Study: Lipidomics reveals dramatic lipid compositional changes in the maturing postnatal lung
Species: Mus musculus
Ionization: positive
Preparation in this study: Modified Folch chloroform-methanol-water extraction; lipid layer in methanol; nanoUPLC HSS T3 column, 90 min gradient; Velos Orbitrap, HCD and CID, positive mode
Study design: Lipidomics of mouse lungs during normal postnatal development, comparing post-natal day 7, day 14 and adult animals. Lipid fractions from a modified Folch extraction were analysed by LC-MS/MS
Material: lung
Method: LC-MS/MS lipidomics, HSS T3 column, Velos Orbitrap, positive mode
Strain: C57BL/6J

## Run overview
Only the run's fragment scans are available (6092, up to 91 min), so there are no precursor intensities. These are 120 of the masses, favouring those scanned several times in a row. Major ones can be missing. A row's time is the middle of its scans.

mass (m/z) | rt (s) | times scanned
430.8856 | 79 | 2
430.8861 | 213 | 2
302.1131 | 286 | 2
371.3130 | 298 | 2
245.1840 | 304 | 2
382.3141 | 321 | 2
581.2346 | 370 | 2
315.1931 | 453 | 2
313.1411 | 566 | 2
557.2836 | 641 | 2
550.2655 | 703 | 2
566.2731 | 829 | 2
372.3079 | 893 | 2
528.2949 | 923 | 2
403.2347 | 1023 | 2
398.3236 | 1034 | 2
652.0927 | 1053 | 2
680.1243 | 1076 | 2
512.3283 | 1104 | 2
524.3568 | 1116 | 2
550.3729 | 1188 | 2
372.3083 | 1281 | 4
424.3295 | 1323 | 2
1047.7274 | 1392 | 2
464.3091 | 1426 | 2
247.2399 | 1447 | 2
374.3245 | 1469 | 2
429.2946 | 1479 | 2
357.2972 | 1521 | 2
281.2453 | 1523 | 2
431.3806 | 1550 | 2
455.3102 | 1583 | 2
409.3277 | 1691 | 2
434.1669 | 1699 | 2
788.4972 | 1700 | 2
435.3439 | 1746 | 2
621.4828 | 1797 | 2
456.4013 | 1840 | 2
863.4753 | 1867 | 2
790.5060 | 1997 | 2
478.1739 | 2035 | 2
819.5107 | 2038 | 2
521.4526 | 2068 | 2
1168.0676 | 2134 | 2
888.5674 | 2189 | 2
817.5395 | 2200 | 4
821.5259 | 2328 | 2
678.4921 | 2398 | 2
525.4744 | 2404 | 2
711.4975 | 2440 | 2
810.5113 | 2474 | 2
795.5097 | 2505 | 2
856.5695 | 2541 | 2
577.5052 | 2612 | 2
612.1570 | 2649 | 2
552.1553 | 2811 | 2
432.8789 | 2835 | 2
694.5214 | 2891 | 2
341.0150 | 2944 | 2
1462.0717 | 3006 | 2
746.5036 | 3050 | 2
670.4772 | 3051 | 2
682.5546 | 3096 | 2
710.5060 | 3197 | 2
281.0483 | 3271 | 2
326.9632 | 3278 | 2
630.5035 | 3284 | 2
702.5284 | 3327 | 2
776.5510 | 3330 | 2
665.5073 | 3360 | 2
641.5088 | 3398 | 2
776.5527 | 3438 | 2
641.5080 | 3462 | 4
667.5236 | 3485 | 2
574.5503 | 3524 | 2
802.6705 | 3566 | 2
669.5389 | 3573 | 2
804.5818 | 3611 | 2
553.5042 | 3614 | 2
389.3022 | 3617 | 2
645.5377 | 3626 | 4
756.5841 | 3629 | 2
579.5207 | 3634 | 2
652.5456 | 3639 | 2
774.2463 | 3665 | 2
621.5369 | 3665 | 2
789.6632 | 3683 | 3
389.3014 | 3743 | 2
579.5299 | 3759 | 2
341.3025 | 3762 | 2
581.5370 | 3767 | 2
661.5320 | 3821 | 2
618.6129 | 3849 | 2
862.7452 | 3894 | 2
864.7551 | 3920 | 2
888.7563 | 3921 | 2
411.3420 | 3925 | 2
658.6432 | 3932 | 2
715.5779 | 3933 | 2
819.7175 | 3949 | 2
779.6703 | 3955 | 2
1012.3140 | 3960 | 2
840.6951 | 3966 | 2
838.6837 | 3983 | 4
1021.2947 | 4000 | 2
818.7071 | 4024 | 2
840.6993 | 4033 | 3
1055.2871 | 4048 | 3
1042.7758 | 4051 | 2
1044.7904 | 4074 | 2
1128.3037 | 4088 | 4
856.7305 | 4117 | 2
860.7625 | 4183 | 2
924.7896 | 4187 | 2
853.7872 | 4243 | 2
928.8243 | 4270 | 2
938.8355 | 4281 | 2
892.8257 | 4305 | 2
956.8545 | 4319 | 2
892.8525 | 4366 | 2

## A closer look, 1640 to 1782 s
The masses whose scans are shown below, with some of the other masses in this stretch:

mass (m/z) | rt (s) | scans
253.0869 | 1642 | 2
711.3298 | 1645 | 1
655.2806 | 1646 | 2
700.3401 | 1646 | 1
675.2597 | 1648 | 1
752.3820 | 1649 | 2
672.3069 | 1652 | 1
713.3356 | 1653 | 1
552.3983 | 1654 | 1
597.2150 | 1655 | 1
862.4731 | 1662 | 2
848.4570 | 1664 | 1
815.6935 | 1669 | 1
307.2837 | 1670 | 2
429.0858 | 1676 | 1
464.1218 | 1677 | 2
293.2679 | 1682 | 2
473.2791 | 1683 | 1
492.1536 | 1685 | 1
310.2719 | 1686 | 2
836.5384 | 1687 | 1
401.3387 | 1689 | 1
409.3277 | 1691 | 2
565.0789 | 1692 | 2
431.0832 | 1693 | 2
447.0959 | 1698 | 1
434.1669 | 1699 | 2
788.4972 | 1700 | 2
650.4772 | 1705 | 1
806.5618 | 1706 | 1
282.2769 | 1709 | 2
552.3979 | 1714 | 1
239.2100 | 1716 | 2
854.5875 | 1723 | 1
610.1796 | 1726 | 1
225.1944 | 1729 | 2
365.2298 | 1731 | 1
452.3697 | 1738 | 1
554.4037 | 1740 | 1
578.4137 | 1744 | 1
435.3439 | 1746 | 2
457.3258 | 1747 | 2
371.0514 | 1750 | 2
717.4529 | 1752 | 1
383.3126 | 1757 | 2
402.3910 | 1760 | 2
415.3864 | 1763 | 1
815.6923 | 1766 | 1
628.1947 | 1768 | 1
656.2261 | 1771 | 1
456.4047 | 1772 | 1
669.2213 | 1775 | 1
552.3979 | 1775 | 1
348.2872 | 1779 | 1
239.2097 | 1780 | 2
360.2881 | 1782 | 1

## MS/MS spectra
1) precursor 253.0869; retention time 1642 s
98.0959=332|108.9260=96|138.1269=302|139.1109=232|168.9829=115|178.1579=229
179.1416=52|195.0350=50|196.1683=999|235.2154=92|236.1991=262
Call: Small ions: 139.1109 C9H15O+. No formula scored well. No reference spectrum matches.

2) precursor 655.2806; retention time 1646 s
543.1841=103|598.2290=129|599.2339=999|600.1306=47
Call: Ranked ion formulas (unconfirmed): C34H43N2O11+ 0.16. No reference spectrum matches.

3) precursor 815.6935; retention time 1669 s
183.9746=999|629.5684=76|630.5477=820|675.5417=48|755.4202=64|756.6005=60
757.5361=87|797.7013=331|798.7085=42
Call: Ion formula probably C47H96N2O6P+.

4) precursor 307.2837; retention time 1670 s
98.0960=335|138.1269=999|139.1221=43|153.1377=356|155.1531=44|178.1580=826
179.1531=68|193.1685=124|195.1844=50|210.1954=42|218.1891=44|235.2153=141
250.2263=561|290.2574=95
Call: Fragment formulas: 250.2263 C15H28N3+, 235.2153 C15H27N2+, 178.1580 C12H20N+, 153.1377 C9H17N2+, 138.1269 C9H16N+, 98.0960 C6H12N+. C18H35N4+; most likely C18H34N4 as [M+H]+. No structure assigned. Confidence 0.99.
Chance of each structure for C18H34N4 [M+H]+: CC1(C)CC(=NN=C2CC(C)(C)NC(C)(C)C2)CC(C)(C)N1: 22% | CCC1CC(=NN=C2CC(C)(C)NC(C)(C)C2)CC(C)(C)N1: 9% | something else: 69%

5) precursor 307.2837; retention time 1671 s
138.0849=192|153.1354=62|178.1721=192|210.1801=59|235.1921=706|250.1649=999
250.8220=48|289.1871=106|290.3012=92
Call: Ion formula C18H35N4+; adduct and structure open. A better scan would help confirm this. Some main peaks are unassigned, so the spectrum may be mixed.

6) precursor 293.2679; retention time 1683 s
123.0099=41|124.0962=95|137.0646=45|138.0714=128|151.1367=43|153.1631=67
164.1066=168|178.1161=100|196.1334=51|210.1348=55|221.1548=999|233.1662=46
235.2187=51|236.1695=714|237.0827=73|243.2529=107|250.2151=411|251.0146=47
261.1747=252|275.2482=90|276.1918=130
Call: Ion formula C17H33N4+; adduct and structure open. A better scan would help confirm this. Some main peaks are unassigned, so the spectrum may be mixed.

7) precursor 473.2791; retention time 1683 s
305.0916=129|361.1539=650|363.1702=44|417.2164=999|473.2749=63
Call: Peaks explained: 417.2164 C24H34O4P+, 363.1702 C20H28O4P+, 361.1539 C20H26O4P+, 305.0916 C16H18O4P+. C28H42O4P+; most likely C28H41O4P as [M+H]+. No structure assigned. Confidence 0.92.
Chance of each structure for C28H41O4P [M+H]+: CC(C)(C)c1cc2c(c(C(C)(C)C)c1)OP(=O)(O)Oc1c-2cc(C(C)(C)C)cc1C(C)(C)C: 49% | CCCc1cc2c(c(C(C)(C)C)c1)OP(=O)(O)Oc1c(cc(CCC)cc1C(C)(C)C)CC2: 3% | something else: 48%

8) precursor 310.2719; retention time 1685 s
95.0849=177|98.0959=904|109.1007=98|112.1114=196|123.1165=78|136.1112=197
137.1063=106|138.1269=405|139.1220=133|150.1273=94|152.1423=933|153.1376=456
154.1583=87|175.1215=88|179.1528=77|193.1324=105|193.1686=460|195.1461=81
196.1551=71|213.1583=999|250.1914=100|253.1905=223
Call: Ion formula probably C19H36NO2+. A better scan would help confirm this. Confidence 0.82.

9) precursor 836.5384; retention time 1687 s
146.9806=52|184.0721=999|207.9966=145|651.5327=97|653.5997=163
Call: Fragment formulas: 651.5327 C43H71O4+, 184.0721 C5H15NO4P+. Tentatively CCCc1oc(CCCCCCCCC(=O)OCC(COP(=O)([O-])OCC[N+](C)(C)C)OC(=O)CCCC=CCC=CCC=CCC=CCCCCCO)c(C)c1C or a related isomer (C46H78NO10P, [M+H]+). Confidence 0.51.

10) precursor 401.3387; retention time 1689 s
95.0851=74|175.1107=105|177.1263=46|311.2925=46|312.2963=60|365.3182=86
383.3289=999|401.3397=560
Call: Peaks explained: 383.3289 C27H43O+, 175.1107 C12H15O+. Ion formula C27H45O2+; adduct and structure open. Confidence 1.00. Class: Steroids and steroid derivatives.

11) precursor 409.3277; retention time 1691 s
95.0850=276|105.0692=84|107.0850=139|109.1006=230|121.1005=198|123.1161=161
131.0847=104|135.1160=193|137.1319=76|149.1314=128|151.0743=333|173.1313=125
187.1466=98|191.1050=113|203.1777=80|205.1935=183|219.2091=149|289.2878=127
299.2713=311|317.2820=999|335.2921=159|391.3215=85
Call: Fragments: 317.2820 C22H37O+, 299.2713 C22H35+, 151.0743 C9H11O2+. Probably MG 22:3, C25H44O4, as [M+H]+. Confidence 0.89.

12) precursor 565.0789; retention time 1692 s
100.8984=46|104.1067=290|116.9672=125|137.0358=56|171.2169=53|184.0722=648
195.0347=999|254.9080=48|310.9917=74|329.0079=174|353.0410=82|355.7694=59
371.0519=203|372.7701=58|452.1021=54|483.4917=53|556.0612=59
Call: Tentatively dTDP-D-glucose, Cc1cn(C2CC(O)C(COP(=O)(O)OP(=O)(O)OC3OC(CO)C(O)C(O)C3O)O2)c(=O)[nH]c1=O or a related isomer (C16H26N2O16P2, [M+H]+). A better scan would help confirm this. Confidence 0.52.

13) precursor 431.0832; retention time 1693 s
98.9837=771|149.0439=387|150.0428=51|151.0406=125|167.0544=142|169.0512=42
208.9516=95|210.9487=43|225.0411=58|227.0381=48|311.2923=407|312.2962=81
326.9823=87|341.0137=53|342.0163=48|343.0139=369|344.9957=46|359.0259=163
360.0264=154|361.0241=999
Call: Likely metal adduct ion. Confidence 0.52.

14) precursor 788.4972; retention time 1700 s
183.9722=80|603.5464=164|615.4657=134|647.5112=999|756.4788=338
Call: A weak lead: PE 36:4;O3, C41H74NO11P, [M+H]+. A better scan would help confirm this. Confidence 0.66.

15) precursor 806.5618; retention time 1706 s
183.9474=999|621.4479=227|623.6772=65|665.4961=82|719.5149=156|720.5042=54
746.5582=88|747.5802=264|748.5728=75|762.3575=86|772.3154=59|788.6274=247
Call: Ion formula probably C46H81NO8P+. A better scan would help confirm this. Some main peaks are unassigned, so the spectrum may be mixed.

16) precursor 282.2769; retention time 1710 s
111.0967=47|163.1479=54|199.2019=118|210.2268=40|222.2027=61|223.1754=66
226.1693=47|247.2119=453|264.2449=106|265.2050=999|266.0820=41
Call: Ion formula probably C18H36NO+. Some main peaks are unassigned, so the spectrum may be mixed.

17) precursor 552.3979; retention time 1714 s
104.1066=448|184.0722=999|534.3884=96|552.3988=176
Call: Fragments: 534.3884 C28H57NO6P+, 184.0722 C5H15NO4P+, 104.1066 C5H14NO+. Level 3: LPC 20:0 | C28H58NO7P | [M+H]+.

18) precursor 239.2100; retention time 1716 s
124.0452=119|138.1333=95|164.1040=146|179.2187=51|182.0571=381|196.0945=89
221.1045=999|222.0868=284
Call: Ion formula C14H27N2O+; adduct and structure open. A better scan would help confirm this. Some main peaks are unassigned, so the spectrum may be mixed.

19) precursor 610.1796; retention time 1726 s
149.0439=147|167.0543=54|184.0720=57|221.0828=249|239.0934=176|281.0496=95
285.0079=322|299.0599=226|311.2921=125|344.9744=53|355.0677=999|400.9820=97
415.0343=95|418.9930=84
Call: Likely siloxane background ion. Confidence 0.95.

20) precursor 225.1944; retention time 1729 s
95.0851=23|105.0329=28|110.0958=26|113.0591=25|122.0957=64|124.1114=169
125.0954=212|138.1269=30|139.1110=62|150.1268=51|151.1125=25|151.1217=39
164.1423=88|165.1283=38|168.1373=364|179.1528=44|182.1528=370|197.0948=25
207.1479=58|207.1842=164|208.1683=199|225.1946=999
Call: C13H25N2O+; most likely C13H24N2O as [M+H]+. No structure assigned. Confidence 0.79.

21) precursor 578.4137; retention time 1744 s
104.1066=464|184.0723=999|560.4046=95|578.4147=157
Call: Fragment formulas: 560.4046 C30H59NO6P+, 184.0723 C5H15NO4P+, 104.1066 C5H14NO+. Level 3: LPC 22:1 | C30H60NO7P | [M+H]+.

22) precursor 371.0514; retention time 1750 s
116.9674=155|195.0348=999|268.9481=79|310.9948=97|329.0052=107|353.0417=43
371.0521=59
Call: Likely metal adduct ion. Confidence 0.78.

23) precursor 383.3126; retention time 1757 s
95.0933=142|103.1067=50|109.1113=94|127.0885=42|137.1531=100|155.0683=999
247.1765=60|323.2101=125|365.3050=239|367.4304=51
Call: Ion formula C23H43O4+; adduct and structure open. A better scan would help confirm this. Some main peaks are unassigned, so the spectrum may be mixed.

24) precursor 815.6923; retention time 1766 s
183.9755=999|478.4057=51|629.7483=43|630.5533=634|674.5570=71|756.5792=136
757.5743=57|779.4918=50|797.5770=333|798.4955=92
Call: Ion formula probably C47H96N2O6P+.

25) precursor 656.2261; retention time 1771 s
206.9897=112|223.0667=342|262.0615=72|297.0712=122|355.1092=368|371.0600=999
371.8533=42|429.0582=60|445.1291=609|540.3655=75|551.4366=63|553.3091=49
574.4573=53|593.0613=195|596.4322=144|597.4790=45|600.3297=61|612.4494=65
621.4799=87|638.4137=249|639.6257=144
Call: Ranked ion formulas (unconfirmed): C31H39NNaO13+ 0.19. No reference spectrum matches.

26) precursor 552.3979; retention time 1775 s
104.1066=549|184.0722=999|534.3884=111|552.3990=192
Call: Assigned ions: 534.3884 C28H57NO6P+, 184.0722 C5H15NO4P+, 104.1066 C5H14NO+. Lipid: LPC 20:0 (C28H58NO7P, [M+H]+).

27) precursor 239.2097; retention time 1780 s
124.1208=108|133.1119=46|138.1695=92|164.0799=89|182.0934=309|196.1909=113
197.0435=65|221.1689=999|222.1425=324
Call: Ion formula C14H27N2O+; adduct and structure open. A better scan would help confirm this. Some main peaks are unassigned, so the spectrum may be mixed.

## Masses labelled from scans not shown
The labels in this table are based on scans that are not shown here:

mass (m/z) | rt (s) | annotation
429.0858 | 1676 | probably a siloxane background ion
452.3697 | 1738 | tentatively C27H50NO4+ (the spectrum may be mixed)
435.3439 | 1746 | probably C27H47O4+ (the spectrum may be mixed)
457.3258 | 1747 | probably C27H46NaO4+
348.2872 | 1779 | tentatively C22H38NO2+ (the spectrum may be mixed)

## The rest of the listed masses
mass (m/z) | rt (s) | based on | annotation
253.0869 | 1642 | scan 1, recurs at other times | no label (perhaps background, or a peak's tail)
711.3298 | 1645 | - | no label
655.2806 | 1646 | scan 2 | no label
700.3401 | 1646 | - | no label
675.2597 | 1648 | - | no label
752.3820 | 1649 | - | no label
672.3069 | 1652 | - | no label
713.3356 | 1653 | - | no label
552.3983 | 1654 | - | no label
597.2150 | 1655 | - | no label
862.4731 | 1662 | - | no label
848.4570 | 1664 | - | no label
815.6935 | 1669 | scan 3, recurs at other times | tentatively C47H96N2O6P+ (perhaps background, or a peak's tail)
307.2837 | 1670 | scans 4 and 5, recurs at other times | probably C18H34N4 [M+H]+ (perhaps background, or a peak's tail)
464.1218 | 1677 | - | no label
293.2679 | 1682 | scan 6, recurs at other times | probably C17H33N4+ (the spectrum may be mixed) (perhaps background, or a peak's tail)
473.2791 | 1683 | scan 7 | probably C28H41O4P [M+H]+
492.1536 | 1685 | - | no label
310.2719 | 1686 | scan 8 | tentatively C19H36NO2+
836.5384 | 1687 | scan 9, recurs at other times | tentatively CCCc1oc(CCCCCCCCC(=O)OCC(COP(=O)([O-])OCC[N+](C)(C)C)OC(=O)CCCC=CCC=CCC=CCC=CCCCCCO)c(C)c1C or an isomer, C46H78NO10P [M+H]+ (perhaps background, or a peak's tail)
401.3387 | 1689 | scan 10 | C27H45O2+
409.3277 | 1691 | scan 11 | likely MG 22:3, C25H44O4 [M+H]+
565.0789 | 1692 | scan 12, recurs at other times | tentatively dTDP-D-glucose or an isomer, C16H26N2O16P2 [M+H]+ (perhaps background, or a peak's tail)
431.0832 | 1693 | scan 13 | probably a metal adduct ion
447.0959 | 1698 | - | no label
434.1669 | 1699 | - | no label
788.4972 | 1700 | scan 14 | tentatively PE 36:4;O3, C41H74NO11P [M+H]+
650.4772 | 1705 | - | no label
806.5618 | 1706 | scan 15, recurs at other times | tentatively C46H81NO8P+ (the spectrum may be mixed) (perhaps background, or a peak's tail)
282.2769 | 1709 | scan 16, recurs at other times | tentatively C18H36NO+ (the spectrum may be mixed) (perhaps background, or a peak's tail)
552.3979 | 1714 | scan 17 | LPC 20:0, C28H58NO7P [M+H]+
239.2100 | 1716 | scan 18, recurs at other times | probably C14H27N2O+ (the spectrum may be mixed) (perhaps background, or a peak's tail)
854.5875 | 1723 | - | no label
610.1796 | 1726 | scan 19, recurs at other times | probably a siloxane background ion (perhaps background, or a peak's tail)
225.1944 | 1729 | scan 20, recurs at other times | probably C13H24N2O [M+H]+ (perhaps background, or a peak's tail)
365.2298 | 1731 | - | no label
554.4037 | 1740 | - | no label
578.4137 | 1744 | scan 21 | LPC 22:1, C30H60NO7P [M+H]+
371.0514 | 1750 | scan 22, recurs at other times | probably a metal adduct ion (perhaps background, or a peak's tail)
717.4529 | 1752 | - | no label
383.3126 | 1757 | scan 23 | probably C23H43O4+ (the spectrum may be mixed)
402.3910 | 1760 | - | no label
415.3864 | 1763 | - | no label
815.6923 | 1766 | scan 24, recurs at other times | tentatively C47H96N2O6P+ (perhaps background, or a peak's tail)
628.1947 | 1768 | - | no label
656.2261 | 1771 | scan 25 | no label
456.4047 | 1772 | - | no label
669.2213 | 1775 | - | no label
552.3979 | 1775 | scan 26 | LPC 20:0, C28H58NO7P [M+H]+
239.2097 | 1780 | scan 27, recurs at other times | probably C14H27N2O+ (the spectrum may be mixed) (perhaps background, or a peak's tail)
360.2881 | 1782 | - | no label